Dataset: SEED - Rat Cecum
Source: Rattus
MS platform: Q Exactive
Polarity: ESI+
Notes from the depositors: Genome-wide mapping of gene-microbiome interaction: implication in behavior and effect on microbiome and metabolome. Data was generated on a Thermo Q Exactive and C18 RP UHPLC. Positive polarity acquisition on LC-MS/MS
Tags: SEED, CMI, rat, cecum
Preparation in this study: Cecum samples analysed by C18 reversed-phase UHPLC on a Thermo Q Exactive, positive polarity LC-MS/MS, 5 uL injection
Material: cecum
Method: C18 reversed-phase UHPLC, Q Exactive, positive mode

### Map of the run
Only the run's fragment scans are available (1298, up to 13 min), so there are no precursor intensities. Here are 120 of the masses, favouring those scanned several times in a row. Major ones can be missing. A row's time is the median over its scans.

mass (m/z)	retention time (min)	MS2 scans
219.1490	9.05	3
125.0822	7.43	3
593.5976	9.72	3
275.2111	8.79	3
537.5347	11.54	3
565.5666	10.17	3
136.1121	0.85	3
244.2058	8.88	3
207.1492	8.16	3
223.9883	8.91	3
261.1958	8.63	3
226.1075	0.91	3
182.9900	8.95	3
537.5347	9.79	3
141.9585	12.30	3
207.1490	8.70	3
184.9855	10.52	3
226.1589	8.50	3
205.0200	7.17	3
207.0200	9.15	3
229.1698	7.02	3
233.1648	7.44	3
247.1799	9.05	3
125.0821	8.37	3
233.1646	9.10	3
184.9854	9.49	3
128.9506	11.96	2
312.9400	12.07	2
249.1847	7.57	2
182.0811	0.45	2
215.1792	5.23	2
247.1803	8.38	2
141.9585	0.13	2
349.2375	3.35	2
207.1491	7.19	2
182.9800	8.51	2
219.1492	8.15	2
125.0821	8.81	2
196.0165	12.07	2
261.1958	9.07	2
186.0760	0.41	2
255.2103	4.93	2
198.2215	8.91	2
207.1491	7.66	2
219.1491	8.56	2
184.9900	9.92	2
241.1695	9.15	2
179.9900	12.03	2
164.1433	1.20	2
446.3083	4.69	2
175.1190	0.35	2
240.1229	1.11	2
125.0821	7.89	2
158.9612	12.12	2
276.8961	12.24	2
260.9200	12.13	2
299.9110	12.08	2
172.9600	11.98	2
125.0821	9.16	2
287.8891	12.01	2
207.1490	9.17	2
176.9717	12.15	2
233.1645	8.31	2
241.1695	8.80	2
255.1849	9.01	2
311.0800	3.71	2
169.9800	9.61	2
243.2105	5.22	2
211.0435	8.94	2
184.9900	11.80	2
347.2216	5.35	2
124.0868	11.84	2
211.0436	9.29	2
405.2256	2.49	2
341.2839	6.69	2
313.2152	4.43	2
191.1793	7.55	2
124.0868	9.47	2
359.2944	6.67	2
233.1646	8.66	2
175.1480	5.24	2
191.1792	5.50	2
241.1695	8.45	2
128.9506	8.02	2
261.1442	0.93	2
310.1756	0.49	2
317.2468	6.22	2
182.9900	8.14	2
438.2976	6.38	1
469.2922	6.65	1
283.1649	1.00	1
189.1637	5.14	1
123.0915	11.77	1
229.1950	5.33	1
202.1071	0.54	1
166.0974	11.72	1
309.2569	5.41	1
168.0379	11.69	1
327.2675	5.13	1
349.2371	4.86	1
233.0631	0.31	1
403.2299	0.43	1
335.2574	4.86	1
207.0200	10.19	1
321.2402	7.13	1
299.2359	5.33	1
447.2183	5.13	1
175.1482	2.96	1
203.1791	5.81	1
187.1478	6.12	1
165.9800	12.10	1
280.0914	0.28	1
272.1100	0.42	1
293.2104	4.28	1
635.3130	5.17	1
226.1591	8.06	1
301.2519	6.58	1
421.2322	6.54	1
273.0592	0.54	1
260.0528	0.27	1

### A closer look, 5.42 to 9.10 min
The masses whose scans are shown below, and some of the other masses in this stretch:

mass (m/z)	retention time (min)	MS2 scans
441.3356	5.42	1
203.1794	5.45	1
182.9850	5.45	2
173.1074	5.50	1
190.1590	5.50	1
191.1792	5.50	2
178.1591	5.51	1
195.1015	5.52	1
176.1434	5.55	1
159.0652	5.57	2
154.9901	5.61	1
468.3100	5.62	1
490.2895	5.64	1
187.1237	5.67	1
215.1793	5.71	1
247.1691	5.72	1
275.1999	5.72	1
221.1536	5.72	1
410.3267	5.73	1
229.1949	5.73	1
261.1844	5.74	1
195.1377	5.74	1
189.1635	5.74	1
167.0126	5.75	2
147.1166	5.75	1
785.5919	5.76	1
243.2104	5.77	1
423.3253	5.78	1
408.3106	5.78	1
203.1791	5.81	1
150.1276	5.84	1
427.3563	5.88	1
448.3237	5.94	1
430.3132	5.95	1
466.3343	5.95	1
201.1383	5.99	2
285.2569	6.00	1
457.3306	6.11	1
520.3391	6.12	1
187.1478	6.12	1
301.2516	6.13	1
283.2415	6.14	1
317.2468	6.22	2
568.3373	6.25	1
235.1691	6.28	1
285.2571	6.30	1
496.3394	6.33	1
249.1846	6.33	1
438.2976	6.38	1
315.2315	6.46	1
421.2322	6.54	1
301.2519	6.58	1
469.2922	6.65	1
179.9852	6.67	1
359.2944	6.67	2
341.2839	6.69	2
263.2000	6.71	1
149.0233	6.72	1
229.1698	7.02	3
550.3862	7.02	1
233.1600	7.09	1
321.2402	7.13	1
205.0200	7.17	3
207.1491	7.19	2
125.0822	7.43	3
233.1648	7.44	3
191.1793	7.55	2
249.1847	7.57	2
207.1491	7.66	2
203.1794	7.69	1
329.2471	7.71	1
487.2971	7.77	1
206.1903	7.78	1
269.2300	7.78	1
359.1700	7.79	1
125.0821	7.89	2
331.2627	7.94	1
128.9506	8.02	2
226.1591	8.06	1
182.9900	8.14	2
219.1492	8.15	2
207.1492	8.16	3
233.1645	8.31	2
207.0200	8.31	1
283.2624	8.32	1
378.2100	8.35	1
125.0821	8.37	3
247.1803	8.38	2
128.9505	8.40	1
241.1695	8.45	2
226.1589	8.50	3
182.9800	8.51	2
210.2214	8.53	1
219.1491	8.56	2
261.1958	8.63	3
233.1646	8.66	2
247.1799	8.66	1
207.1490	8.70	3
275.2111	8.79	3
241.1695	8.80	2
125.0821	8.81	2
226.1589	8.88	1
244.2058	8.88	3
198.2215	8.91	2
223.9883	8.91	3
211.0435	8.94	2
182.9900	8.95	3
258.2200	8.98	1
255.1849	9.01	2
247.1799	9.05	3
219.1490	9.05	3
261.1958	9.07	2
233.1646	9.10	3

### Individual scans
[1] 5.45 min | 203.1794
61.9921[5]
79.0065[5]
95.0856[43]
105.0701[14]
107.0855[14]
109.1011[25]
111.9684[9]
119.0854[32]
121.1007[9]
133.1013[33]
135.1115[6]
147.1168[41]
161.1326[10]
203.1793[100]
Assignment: The ion is C15H23+.
Assigned peaks:
203.1793 C15H23+ (precursor)
161.1326 C12H17+ (C3H6 lost)
147.1168 C11H15+ (C4H8 lost)
133.1013 C10H13+ (C5H10 lost)
121.1007 C9H13+ (C6H10 lost)
119.0854 C9H11+ (C6H12 lost)
109.1011 C8H13+ (C7H10 lost)
107.0855 C8H11+ (C7H12 lost)
105.0701 C8H9+ (C7H14 lost)
95.0856 C7H11+

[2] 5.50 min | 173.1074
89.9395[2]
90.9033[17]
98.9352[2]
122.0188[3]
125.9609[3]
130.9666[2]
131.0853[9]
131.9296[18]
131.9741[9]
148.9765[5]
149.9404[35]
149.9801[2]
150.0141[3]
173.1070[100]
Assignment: Likely inorganic or metal-containing ion. This scan alone may not settle the call.

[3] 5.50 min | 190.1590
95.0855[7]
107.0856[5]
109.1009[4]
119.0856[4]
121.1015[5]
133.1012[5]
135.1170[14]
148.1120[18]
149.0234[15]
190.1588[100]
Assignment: The ion is C13H20N+.
Assigned peaks:
190.1588 C13H20N+ (precursor)
148.1120 C10H14N+ (C3H6 lost)
135.1170 C10H15+ (C3H5N lost)
133.1012 C10H13+ (C3H7N lost)
121.1015 C9H13+ (C4H7N lost)
119.0856 C9H11+ (C4H9N lost)
109.1009 C8H13+ (C5H7N lost)
107.0856 C8H11+ (C5H9N lost)
95.0855 C7H11+ (C6H9N lost)

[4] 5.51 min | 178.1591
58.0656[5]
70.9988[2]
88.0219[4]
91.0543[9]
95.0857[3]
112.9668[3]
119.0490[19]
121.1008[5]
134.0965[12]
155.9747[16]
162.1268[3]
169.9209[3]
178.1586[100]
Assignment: Best ion formula, uncertain: C12H20N+.

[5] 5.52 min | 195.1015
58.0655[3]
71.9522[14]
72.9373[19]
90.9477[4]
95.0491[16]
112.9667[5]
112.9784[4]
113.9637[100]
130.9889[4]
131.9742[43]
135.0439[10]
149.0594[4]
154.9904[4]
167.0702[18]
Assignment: Likely formula C11H14O3 ([M+H]+, ion C11H15O3+). Much of the strong signal is not assigned to this ion.

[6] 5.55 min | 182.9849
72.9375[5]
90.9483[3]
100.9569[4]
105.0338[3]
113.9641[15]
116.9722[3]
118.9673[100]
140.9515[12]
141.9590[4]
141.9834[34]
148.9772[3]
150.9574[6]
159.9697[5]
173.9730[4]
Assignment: Likely inorganic or metal-containing ion.

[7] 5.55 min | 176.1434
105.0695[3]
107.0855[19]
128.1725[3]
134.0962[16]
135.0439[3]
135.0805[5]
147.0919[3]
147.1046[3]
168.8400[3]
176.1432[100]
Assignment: The ion is C12H18N+.
Assigned peaks:
176.1432 C12H18N+ (precursor)
147.1046 C10H13N+•
134.0962 C9H12N+ (C3H6 lost)
107.0855 C8H11+ (C4H7N lost)
105.0695 C8H9+ (C4H9N lost)

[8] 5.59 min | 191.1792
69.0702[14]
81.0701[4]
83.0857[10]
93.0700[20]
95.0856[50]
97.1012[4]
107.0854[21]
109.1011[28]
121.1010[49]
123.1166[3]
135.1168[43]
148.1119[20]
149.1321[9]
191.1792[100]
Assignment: The ion is C14H23+.
Assigned peaks:
191.1792 C14H23+ (precursor)
149.1321 C11H17+ (C3H6 lost)
135.1168 C10H15+ (C4H8 lost)
123.1166 C9H15+ (C5H8 lost)
121.1010 C9H13+ (C5H10 lost)
109.1011 C8H13+ (C6H10 lost)
107.0854 C8H11+ (C6H12 lost)
97.1012 C7H13+ (C7H10 lost)
95.0856 C7H11+ (C7H12 lost)
93.0700 C7H9+ (C7H14 lost)
83.0857 C6H11+
81.0701 C6H9+
69.0702 C5H9+

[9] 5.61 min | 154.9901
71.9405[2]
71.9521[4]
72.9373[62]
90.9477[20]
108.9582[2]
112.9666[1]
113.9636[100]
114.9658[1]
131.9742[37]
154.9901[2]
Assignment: Likely inorganic or metal-containing ion.

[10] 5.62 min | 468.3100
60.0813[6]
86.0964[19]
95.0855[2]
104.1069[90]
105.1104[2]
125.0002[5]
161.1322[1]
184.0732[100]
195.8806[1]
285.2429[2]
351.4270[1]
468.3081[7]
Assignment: [M+H]+ of LPC 14:0, C22H46NO7P (rule-based lipid annotation).
Assigned peaks:
468.3081 C22H47NO7P+ (precursor)
184.0732 C5H15NO4P+
125.0002 C2H6O4P+
104.1069 C5H14NO+
86.0964 C5H12N+
60.0813 C3H10N+

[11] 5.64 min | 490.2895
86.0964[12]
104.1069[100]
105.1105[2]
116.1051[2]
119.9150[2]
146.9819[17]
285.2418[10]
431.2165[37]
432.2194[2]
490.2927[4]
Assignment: Lipid LPC 14:0 (C22H46NO7P, [M+Na]+), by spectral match.
Assigned peaks:
490.2927 C22H46NNaO7P+ (precursor)
431.2165 C19H37NaO7P+ (C3H9N lost)
285.2418 C17H33O3+
146.9819 C2H5NaO4P+
104.1069 C5H14NO+
86.0964 C5H12N+

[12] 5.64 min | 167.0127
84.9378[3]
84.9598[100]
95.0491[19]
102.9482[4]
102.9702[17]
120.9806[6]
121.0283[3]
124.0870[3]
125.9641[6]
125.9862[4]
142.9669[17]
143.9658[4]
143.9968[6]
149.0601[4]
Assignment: Likely inorganic or metal-containing ion.

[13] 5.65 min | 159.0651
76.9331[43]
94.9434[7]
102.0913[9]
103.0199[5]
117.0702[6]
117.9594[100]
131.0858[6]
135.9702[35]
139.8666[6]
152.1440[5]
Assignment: Likely inorganic or metal-containing ion.

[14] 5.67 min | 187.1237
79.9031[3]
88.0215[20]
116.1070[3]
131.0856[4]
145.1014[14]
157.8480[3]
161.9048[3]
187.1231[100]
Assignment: Best ion formula, uncertain: C12H15N2+. This scan alone may not settle the call.

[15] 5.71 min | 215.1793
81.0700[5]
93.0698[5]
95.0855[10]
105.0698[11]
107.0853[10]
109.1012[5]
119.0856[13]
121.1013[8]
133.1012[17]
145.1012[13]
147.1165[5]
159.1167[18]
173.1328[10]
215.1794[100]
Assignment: The ion is C16H23+.
Assigned peaks:
215.1794 C16H23+ (precursor)
173.1328 C13H17+ (C3H6 lost)
159.1167 C12H15+ (C4H8 lost)
147.1165 C11H15+ (C5H8 lost)
145.1012 C11H13+ (C5H10 lost)
133.1012 C10H13+ (C6H10 lost)
121.1013 C9H13+ (C7H10 lost)
119.0856 C9H11+ (C7H12 lost)
109.1012 C8H13+
107.0853 C8H11+
105.0698 C8H9+
95.0855 C7H11+
93.0698 C7H9+
81.0700 C6H9+

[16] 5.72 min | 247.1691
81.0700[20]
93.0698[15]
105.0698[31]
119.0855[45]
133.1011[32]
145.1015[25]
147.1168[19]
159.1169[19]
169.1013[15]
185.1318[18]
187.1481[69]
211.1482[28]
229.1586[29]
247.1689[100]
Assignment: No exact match. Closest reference: 7-methylidene-10-oxo-4-propan-2-ylundec-5-enoic acid, C=C(C=CC(CCC(=O)O)C(C)C)CCC(C)=O ([M+H-H2O]+ 235.1693), shifted by +12.0000 (+C). Ion formula C16H23O2+. Treat the relationship as a lead only.
Assigned peaks:
247.1689 C16H23O2+ (precursor)
229.1586 C16H21O+ (H2O lost)
211.1482 C16H19+ (2 H2O lost)
187.1481 C14H19+ (C2H4O2 lost)
185.1318 C14H17+ (C2H6O2 lost)
169.1013 C13H13+
159.1169 C12H15+ (C4H8O2 lost)
147.1168 C11H15+
145.1015 C11H13+
133.1011 C10H13+
119.0855 C9H11+
105.0698 C8H9+
93.0698 C7H9+
81.0700 C6H9+

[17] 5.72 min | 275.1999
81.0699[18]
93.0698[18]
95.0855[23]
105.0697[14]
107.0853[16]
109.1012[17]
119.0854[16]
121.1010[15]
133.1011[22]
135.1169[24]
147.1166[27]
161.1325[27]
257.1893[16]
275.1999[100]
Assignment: The ion is C18H27O2+.
Assigned peaks:
275.1999 C18H27O2+ (precursor)
257.1893 C18H25O+ (H2O lost)
161.1325 C12H17+
147.1166 C11H15+
135.1169 C10H15+
133.1011 C10H13+
121.1010 C9H13+
119.0854 C9H11+
109.1012 C8H13+
107.0853 C8H11+
105.0697 C8H9+
95.0855 C7H11+
93.0698 C7H9+
81.0699 C6H9+

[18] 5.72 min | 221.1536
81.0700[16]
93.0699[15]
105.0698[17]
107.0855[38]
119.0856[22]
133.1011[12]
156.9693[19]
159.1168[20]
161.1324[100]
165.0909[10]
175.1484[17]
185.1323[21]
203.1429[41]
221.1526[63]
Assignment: The ion is C14H21O2+.
Assigned peaks:
221.1526 C14H21O2+ (precursor)
203.1429 C14H19O+ (H2O lost)
185.1323 C14H17+ (2 H2O lost)
175.1484 C13H19+ (CH2O2 lost)
165.0909 C10H13O2+ (C4H8 lost)
161.1324 C12H17+ (C2H4O2 lost)
159.1168 C12H15+ (C2H6O2 lost)
133.1011 C10H13+ (C4H8O2 lost)
119.0856 C9H11+
107.0855 C8H11+
105.0698 C8H9+
93.0699 C7H9+
81.0700 C6H9+

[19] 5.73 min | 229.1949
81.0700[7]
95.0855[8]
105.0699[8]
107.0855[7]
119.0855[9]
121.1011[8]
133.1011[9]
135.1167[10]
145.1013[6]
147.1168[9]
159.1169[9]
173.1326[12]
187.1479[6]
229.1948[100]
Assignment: The ion is C17H25+.
Assigned peaks:
229.1948 C17H25+ (precursor)
187.1479 C14H19+ (C3H6 lost)
173.1326 C13H17+ (C4H8 lost)
159.1169 C12H15+ (C5H10 lost)
147.1168 C11H15+ (C6H10 lost)
145.1013 C11H13+ (C6H12 lost)
135.1167 C10H15+ (C7H10 lost)
133.1011 C10H13+ (C7H12 lost)
121.1011 C9H13+
119.0855 C9H11+
107.0855 C8H11+
105.0699 C8H9+
95.0855 C7H11+
81.0700 C6H9+

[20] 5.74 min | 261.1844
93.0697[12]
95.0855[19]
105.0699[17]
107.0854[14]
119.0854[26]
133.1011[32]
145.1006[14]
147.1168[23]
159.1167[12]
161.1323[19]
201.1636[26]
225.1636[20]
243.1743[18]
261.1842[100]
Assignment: The ion is C17H25O2+. Possibly formed in the source.
Assigned peaks:
261.1842 C17H25O2+ (precursor)
243.1743 C17H23O+ (H2O lost)
225.1636 C17H21+ (2 H2O lost)
201.1636 C15H21+ (C2H4O2 lost)
161.1323 C12H17+
159.1167 C12H15+
147.1168 C11H15+
145.1006 C11H13+
133.1011 C10H13+
119.0854 C9H11+
107.0854 C8H11+
105.0699 C8H9+
95.0855 C7H11+
93.0697 C7H9+

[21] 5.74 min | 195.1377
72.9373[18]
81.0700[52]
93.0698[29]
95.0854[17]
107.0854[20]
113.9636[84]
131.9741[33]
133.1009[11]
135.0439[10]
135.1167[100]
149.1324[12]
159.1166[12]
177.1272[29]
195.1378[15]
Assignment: Likely formula C12H18O2 ([M+H]+, ion C12H19O2+).
Assigned peaks:
195.1378 C12H19O2+ (precursor)
177.1272 C12H17O+ (H2O lost)
159.1166 C12H15+ (2 H2O lost)
149.1324 C11H17+ (CH2O2 lost)
135.1167 C10H15+ (C2H4O2 lost)
133.1009 C10H13+ (C2H6O2 lost)
107.0854 C8H11+ (C4H8O2 lost)
95.0854 C7H11+
93.0698 C7H9+
81.0700 C6H9+

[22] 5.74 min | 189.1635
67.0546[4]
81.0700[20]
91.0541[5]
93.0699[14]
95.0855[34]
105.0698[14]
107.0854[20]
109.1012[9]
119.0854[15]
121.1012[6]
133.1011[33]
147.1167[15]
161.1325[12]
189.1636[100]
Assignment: The ion is C14H21+.
Assigned peaks:
189.1636 C14H21+ (precursor)
161.1325 C12H17+ (C2H4 lost)
147.1167 C11H15+ (C3H6 lost)
133.1011 C10H13+ (C4H8 lost)
121.1012 C9H13+ (C5H8 lost)
119.0854 C9H11+ (C5H10 lost)
109.1012 C8H13+ (C6H8 lost)
107.0854 C8H11+ (C6H10 lost)
105.0698 C8H9+ (C6H12 lost)
95.0855 C7H11+ (C7H10 lost)
93.0699 C7H9+ (C7H12 lost)
91.0541 C7H7+ (C7H14 lost)
81.0700 C6H9+
67.0546 C5H7+

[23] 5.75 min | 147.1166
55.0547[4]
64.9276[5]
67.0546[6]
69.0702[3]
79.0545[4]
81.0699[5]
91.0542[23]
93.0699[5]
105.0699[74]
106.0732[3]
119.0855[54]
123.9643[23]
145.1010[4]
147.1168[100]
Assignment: The ion is C11H15+.
Assigned peaks:
147.1168 C11H15+ (precursor)
119.0855 C9H11+ (C2H4 lost)
105.0699 C8H9+ (C3H6 lost)
93.0699 C7H9+ (C4H6 lost)
91.0542 C7H7+ (C4H8 lost)
81.0699 C6H9+ (C5H6 lost)
79.0545 C6H7+ (C5H8 lost)
69.0702 C5H9+ (C6H6 lost)
67.0546 C5H7+ (C6H8 lost)
55.0547 C4H7+ (C7H8 lost)

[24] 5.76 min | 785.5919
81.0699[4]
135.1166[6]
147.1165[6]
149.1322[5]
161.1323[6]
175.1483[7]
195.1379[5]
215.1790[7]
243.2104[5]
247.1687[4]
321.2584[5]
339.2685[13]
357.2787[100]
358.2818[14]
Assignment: The ion is C48H81O8+.
Possible structures for C24H40O4 [2M+H]+ (probability):
Hyodeoxycholic acid, CC(CCC(=O)O)C1CCC2C3CC(O)C4CC(O)CCC4(C)C3CCC12C: 0.08
ChenoDeoxyCholic acid, CC(CCC(=O)O)C1CCC2C3C(O)CC4CC(O)CCC4(C)C3CCC12C: 0.07
Deoxycholic acid, CC(CCC(=O)O)C1CCC2C3CCC4CC(O)CCC4(C)C3CC(O)C12C: 0.05
none of these: 0.80
Assigned peaks:
357.2787 C24H37O2+
339.2685 C24H35O+
321.2584 C24H33+
247.1687 C16H23O2+
243.2104 C18H27+
215.1790 C16H23+
195.1379 C12H19O2+
175.1483 C13H19+
161.1323 C12H17+
149.1322 C11H17+
147.1165 C11H15+
135.1166 C10H15+
81.0699 C6H9+

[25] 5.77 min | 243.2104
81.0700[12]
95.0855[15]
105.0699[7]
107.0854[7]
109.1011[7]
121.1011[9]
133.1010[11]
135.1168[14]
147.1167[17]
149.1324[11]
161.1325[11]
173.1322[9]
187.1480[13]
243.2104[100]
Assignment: The ion is C18H27+.
Assigned peaks:
243.2104 C18H27+ (precursor)
187.1480 C14H19+ (C4H8 lost)
173.1322 C13H17+ (C5H10 lost)
161.1325 C12H17+ (C6H10 lost)
149.1324 C11H17+ (C7H10 lost)
147.1167 C11H15+ (C7H12 lost)
135.1168 C10H15+
133.1010 C10H13+
121.1011 C9H13+
109.1011 C8H13+
107.0854 C8H11+
105.0699 C8H9+
95.0855 C7H11+
81.0700 C6H9+

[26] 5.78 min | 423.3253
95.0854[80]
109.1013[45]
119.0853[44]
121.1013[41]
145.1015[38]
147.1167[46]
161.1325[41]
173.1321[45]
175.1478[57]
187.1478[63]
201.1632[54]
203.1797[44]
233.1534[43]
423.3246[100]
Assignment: The ion is C29H43O2+.
Assigned peaks:
423.3246 C29H43O2+ (precursor)
233.1534 C15H21O2+
203.1797 C15H23+
201.1632 C15H21+
187.1478 C14H19+
175.1478 C13H19+
173.1321 C13H17+
161.1325 C12H17+
147.1167 C11H15+
145.1015 C11H13+
121.1013 C9H13+
119.0853 C9H11+
109.1013 C8H13+
95.0854 C7H11+

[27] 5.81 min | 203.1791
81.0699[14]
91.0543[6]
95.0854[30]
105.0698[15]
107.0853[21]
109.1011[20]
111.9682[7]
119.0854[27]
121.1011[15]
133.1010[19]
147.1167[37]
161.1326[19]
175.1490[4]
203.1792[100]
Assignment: The ion is C15H23+.
Assigned peaks:
203.1792 C15H23+ (precursor)
175.1490 C13H19+ (C2H4 lost)
161.1326 C12H17+ (C3H6 lost)
147.1167 C11H15+ (C4H8 lost)
133.1010 C10H13+ (C5H10 lost)
121.1011 C9H13+ (C6H10 lost)
119.0854 C9H11+ (C6H12 lost)
109.1011 C8H13+ (C7H10 lost)
107.0853 C8H11+ (C7H12 lost)
105.0698 C8H9+ (C7H14 lost)
95.0854 C7H11+
91.0543 C7H7+
81.0699 C6H9+

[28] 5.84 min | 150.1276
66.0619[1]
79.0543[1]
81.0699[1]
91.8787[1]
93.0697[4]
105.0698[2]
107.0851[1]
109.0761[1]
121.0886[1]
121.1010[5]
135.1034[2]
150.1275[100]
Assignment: The ion is C10H16N+.
Assigned peaks:
150.1275 C10H16N+ (precursor)
135.1034 C9H13N+•
121.1010 C9H13+ (CH3N lost)
121.0886 C8H11N+•
107.0851 C8H11+ (C2H5N lost)
105.0698 C8H9+ (C2H7N lost)
93.0697 C7H9+ (C3H7N lost)
81.0699 C6H9+ (C4H7N lost)
79.0543 C6H7+ (C4H9N lost)

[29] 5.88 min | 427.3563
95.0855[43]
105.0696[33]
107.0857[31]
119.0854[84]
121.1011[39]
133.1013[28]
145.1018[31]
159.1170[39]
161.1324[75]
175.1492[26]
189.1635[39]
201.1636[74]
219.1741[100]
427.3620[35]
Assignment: The ion is C29H47O2+.
Assigned peaks:
219.1741 C15H23O+
201.1636 C15H21+
189.1635 C14H21+
161.1324 C12H17+
159.1170 C12H15+
145.1018 C11H13+
133.1013 C10H13+
121.1011 C9H13+
119.0854 C9H11+
107.0857 C8H11+
105.0696 C8H9+
95.0855 C7H11+

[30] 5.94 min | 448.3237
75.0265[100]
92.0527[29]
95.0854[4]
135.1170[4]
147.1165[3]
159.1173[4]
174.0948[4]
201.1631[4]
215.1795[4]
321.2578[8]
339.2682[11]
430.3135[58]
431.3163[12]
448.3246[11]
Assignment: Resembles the [M+H-H2O]+ spectrum of Met-DCA (CSCCC(NC(=O)CCC(C)C1CCC2C3CCC4CC(O)CCC4(C)C3CC(O)C12C)C(=O)O, m/z 506.3299); the precursor differs by -C2H2O2. That gives C27H46NO2S+. Treat the relationship as a lead only.
Assigned peaks:
448.3246 C27H46NO2S+ (precursor)
430.3135 C27H44NOS+ (H2O lost)
339.2682 C24H35O+
321.2578 C24H33+
215.1795 C16H23+
174.0948 C8H16NOS+
159.1173 C12H15+
147.1165 C11H15+
135.1170 C10H15+
95.0854 C7H11+
92.0527 C3H10NS+
75.0265 C3H7S+

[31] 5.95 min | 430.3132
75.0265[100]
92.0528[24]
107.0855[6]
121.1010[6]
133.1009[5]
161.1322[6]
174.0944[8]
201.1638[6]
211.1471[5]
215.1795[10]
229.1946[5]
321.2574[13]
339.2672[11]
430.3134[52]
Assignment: Best ion formula, uncertain: C27H44NOS+.
Assigned peaks:
430.3134 C27H44NOS+ (precursor)
339.2672 C24H35O+ (C3H9NS lost)
321.2574 C24H33+
229.1946 C17H25+
215.1795 C16H23+
211.1471 C16H19+
201.1638 C15H21+
174.0944 C8H16NOS+
161.1322 C12H17+
133.1009 C10H13+
121.1010 C9H13+
107.0855 C8H11+
92.0528 C3H10NS+
75.0265 C3H7S+

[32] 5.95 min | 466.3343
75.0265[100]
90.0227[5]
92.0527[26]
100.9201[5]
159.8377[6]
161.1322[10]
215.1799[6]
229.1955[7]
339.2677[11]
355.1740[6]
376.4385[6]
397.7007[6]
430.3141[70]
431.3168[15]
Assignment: [M+H]+ of C27H47NO3S; a weak lead is CSCCNC(=O)CCC(C)C1CCC2C3CCC4CC(O)CCC4(C)C3CC(O)C12C or something close to it. Likely class: Steroids and steroid derivatives.
Possible structures for C27H47NO3S [M+H]+ (probability):
CSCCNC(=O)CCC(C)C1CCC2C3CCC4CC(O)CCC4(C)C3CC(O)C12C: 0.38
CSCCNC(=O)CCC(C)C1CCC2C3C(O)CC4CC(O)CCC4(C)C3CCC12C: 0.19
none of these: 0.43
Assigned peaks:
430.3141 C27H44NOS+ (2 H2O lost)
339.2677 C24H35O+
229.1955 C17H25+
215.1799 C16H23+
161.1322 C12H17+
92.0527 C3H10NS+
75.0265 C3H7S+

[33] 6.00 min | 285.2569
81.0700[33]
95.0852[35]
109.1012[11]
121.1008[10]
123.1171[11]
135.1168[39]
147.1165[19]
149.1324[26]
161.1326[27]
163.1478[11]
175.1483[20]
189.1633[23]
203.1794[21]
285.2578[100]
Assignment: The ion is C21H33+.
Possible structures (probability):
pregnanediol, CC(O)C1CCC2C3CCC4CC(O)CCC4(C)C3CCC12C as [M+H-2H2O]+: 0.46
5alpha-pregnene-3beta-ol, C=CC1CCC2C3CCC4CC(O)CCC4(C)C3CCC12C as [M+H-H2O]+: 0.04
none of these: 0.50
Assigned peaks:
285.2578 C21H33+ (precursor)
203.1794 C15H23+ (C6H10 lost)
189.1633 C14H21+ (C7H12 lost)
175.1483 C13H19+
163.1478 C12H19+
161.1326 C12H17+
149.1324 C11H17+
147.1165 C11H15+
135.1168 C10H15+
123.1171 C9H15+
121.1008 C9H13+
109.1012 C8H13+
95.0852 C7H11+
81.0700 C6H9+

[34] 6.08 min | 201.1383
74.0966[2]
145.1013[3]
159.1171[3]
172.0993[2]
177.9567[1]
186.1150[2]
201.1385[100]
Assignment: The ion is C13H17N2+.
Assigned peaks:
201.1385 C13H17N2+ (precursor)
186.1150 C12H14N2+•
172.0993 C11H12N2+•
159.1171 C12H15+ (CH2N2 lost)
145.1013 C11H13+ (C2H4N2 lost)
74.0966 C4H12N+

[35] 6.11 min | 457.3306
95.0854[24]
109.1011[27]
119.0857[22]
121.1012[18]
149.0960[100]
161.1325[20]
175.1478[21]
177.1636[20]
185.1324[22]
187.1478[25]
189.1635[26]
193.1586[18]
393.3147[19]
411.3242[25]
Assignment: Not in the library, but it fragments like Betulonic acid (C=C(C)C1CCC2(C(=O)O)CCC3(C)C(CCC4C5(C)CCC(=O)C(C)(C)C5CCC43C)C12) offset by +1.9793 = +O -CH2. Likely C29H44O4, observed as [M+H]+. The link is tentative.
Assigned peaks:
411.3242 C28H43O2+ (CH2O2 lost)
393.3147 C28H41O+ (CH2O2 + H2O lost)
193.1586 C13H21O+
189.1635 C14H21+
187.1478 C14H19+
185.1324 C14H17+
177.1636 C13H21+
175.1478 C13H19+
161.1325 C12H17+
149.0960 C10H13O+
121.1012 C9H13+
119.0857 C9H11+
109.1011 C8H13+
95.0854 C7H11+

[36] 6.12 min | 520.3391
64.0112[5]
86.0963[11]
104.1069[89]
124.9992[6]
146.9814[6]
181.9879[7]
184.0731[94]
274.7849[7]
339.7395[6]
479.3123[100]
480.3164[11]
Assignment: The ion is C26H51NO7P+. Likely class: Glycerophospholipids.
Assigned peaks:
479.3123 C24H48O7P+ (C2H3N lost)
184.0731 C5H15NO4P+
124.9992 C2H6O4P+
104.1069 C5H14NO+
86.0963 C5H12N+

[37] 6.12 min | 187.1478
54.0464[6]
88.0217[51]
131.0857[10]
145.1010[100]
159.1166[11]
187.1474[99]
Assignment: The ion is C14H19+.
Assigned peaks:
187.1474 C14H19+ (precursor)
159.1166 C12H15+ (C2H4 lost)
145.1010 C11H13+ (C3H6 lost)
131.0857 C10H11+ (C4H8 lost)

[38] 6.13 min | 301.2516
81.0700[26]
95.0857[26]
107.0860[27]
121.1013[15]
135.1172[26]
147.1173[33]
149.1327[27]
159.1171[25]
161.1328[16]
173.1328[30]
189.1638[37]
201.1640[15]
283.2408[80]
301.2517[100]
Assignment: The ion is C21H33O+. Likely class: Steroids and steroid derivatives.
Assigned peaks:
301.2517 C21H33O+ (precursor)
283.2408 C21H31+ (H2O lost)
201.1640 C15H21+
189.1638 C14H21+
173.1328 C13H17+
161.1328 C12H17+
159.1171 C12H15+
149.1327 C11H17+
147.1173 C11H15+
135.1172 C10H15+
121.1013 C9H13+
107.0860 C8H11+
95.0857 C7H11+
81.0700 C6H9+

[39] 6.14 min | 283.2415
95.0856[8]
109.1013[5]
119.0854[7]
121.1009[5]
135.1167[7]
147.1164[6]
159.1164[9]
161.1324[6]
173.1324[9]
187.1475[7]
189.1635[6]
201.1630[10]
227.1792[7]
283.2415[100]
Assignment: The ion is C21H31+.
Possible structures for C21H34O2 [M+H-2H2O]+ (probability):
C=CC1CCC2C3C(O)CC4CC(O)CCC4(C)C3CCC12C: 0.16
C=CC1CCC2C3CCC4CC(O)CCC4(C)C3CC(O)C12C: 0.09
none of these: 0.75
Assigned peaks:
283.2415 C21H31+ (precursor)
227.1792 C17H23+ (C4H8 lost)
201.1630 C15H21+ (C6H10 lost)
189.1635 C14H21+ (C7H10 lost)
187.1475 C14H19+ (C7H12 lost)
173.1324 C13H17+
161.1324 C12H17+
159.1164 C12H15+
147.1164 C11H15+
135.1167 C10H15+
121.1009 C9H13+
119.0854 C9H11+
109.1013 C8H13+
95.0856 C7H11+

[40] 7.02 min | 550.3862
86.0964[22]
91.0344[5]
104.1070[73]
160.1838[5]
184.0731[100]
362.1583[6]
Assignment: LPC 20:1, C28H56NO7P, [M+H]+; lysophosphatidylcholine by its class-specific fragments.
Assigned peaks:
184.0731 C5H15NO4P+
104.1070 C5H14NO+
86.0964 C5H12N+

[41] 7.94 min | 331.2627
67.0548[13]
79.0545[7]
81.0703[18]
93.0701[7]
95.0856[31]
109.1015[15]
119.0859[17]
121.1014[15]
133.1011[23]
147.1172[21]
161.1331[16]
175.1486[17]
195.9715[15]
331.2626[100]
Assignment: The ion is C22H35O2+. Likely class: Fatty Acyls.
Assigned peaks:
331.2626 C22H35O2+ (precursor)
175.1486 C13H19+
161.1331 C12H17+
147.1172 C11H15+
133.1011 C10H13+
121.1014 C9H13+
119.0859 C9H11+
109.1015 C8H13+
95.0856 C7H11+
93.0701 C7H9+
81.0703 C6H9+
79.0545 C6H7+
67.0548 C5H7+

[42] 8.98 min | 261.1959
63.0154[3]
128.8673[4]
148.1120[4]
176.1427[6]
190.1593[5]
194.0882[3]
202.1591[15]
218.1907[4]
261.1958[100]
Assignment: The ion is C16H25N2O+.
Possible structures for C16H24N2O [M+H]+ (probability):
CC(=O)NCCCCCNCC=Cc1ccccc1: 0.11
CC1CC2CC3=C(CCC(=O)N3)C3(C1)NCCCC23: 0.04
none of these: 0.85
Assigned peaks:
261.1958 C16H25N2O+ (precursor)
218.1907 C15H24N+ (HNCO lost)
202.1591 C14H20N+ (C2H5NO lost)
190.1593 C13H20N+ (C3H5NO lost)
176.1427 C12H18N+ (C4H7NO lost)
148.1120 C10H14N+

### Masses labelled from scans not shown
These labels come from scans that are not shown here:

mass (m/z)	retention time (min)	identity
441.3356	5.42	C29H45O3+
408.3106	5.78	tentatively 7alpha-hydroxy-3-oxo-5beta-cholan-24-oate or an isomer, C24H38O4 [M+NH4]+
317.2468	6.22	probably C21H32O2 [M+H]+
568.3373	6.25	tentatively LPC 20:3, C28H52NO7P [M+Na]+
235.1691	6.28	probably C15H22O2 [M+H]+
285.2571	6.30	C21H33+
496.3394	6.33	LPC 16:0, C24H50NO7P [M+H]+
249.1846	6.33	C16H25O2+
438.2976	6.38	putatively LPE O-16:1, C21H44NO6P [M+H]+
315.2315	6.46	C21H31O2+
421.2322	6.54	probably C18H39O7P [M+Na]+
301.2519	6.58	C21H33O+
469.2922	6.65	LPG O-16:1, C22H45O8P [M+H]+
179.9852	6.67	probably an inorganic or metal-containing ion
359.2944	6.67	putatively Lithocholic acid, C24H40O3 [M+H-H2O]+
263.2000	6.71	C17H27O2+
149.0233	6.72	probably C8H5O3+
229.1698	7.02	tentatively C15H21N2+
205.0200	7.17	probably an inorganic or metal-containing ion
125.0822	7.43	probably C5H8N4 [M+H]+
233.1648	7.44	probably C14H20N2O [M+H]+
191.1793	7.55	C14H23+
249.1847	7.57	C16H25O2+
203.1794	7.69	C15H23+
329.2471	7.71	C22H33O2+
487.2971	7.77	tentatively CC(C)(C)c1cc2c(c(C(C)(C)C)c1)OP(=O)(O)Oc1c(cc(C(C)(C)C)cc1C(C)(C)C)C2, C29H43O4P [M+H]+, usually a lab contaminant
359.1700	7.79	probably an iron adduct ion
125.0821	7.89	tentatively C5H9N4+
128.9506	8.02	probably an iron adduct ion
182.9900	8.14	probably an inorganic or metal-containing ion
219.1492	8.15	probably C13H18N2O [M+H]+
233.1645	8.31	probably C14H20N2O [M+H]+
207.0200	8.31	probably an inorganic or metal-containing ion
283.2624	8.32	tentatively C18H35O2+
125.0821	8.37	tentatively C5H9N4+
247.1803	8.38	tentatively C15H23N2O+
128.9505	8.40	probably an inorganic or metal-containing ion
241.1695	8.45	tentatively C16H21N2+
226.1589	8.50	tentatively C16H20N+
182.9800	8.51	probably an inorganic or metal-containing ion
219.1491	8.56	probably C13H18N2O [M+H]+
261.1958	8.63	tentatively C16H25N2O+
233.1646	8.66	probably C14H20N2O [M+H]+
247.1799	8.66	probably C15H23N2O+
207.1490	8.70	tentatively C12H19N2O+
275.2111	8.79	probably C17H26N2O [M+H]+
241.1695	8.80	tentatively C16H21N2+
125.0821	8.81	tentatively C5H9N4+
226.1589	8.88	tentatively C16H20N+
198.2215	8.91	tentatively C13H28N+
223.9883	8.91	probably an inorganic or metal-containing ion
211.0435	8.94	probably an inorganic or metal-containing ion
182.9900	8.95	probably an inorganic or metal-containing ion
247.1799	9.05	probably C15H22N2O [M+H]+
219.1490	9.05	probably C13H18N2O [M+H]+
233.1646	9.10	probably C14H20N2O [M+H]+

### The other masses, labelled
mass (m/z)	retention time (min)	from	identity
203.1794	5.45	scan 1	C15H23+
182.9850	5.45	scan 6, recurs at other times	probably an inorganic or metal-containing ion (perhaps background, or a peak's tail)
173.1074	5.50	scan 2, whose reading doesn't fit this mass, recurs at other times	unknown (perhaps background, or a peak's tail)
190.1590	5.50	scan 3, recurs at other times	C13H20N+ (perhaps background, or a peak's tail)
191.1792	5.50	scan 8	C14H23+
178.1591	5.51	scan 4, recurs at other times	tentatively C12H20N+ (perhaps background, or a peak's tail)
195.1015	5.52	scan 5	probably C11H14O3 [M+H]+ (the spectrum may be mixed)
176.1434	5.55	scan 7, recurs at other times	C12H18N+ (perhaps background, or a peak's tail)
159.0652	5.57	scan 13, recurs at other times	probably an inorganic or metal-containing ion (perhaps background, or a peak's tail)
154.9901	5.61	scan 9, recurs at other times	probably an inorganic or metal-containing ion (perhaps background, or a peak's tail)
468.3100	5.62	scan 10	LPC 14:0, C22H46NO7P [M+H]+
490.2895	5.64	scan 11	putatively LPC 14:0, C22H46NO7P [M+Na]+
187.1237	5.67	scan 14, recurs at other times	tentatively C12H15N2+ (perhaps background, or a peak's tail)
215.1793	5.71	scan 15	C16H23+
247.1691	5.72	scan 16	C16H23O2+
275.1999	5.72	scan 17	C18H27O2+
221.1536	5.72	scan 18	C14H21O2+
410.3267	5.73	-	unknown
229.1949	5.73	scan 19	C17H25+
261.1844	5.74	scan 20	C17H25O2+
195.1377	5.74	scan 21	probably C12H18O2 [M+H]+
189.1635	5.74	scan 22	C14H21+
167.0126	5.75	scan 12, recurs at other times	probably an inorganic or metal-containing ion (perhaps background, or a peak's tail)
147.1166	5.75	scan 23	C11H15+
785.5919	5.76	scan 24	C48H81O8+
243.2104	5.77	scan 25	C18H27+
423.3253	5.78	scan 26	C29H43O2+
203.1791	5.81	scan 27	C15H23+
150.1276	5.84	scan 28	C10H16N+
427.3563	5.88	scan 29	C29H47O2+
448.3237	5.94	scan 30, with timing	probably [M+H-H2O]+ of the molecule that gives 466.3343 (C27H47NO3S)
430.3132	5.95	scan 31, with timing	probably [M+H-2H2O]+ of the molecule that gives 466.3343 (C27H47NO3S)
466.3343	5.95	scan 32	tentatively CSCCNC(=O)CCC(C)C1CCC2C3CCC4CC(O)CCC4(C)C3CC(O)C12C or an isomer, C27H47NO3S [M+H]+
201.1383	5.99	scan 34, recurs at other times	C13H17N2+ (perhaps background, or a peak's tail)
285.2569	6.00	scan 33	C21H33+
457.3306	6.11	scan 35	probably C29H44O4 [M+H]+
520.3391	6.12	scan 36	C26H51NO7P+
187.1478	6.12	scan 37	C14H19+
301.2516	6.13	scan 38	C21H33O+
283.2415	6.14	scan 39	C21H31+
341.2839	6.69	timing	probably [M+H-2H2O]+ of the molecule that gives 359.2944 (putatively Lithocholic acid)
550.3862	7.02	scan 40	LPC 20:1, C28H56NO7P [M+H]+
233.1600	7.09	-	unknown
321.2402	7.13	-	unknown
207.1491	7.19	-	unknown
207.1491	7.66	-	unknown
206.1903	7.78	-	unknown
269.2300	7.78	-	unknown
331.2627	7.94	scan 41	C22H35O2+
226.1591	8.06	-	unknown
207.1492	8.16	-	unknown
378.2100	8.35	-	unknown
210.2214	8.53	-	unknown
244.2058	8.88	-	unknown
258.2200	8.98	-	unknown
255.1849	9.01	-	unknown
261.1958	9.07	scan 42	C16H25N2O+

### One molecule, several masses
- At 5.95 min, 3 masses probably come from one molecule, tentatively CSCCNC(=O)CCC(C)C1CCC2C3CCC4CC(O)CCC4(C)C3CC(O)C12C or an isomer (C27H47NO3S): 466.3343 [M+H]+, 448.3237 [M+H-H2O]+ and 430.3132 [M+H-2H2O]+.
- At 6.67 min, 2 masses probably come from one molecule, putatively Lithocholic acid (C24H40O3): 359.2944 [M+H-H2O]+ and 341.2839 [M+H-2H2O]+.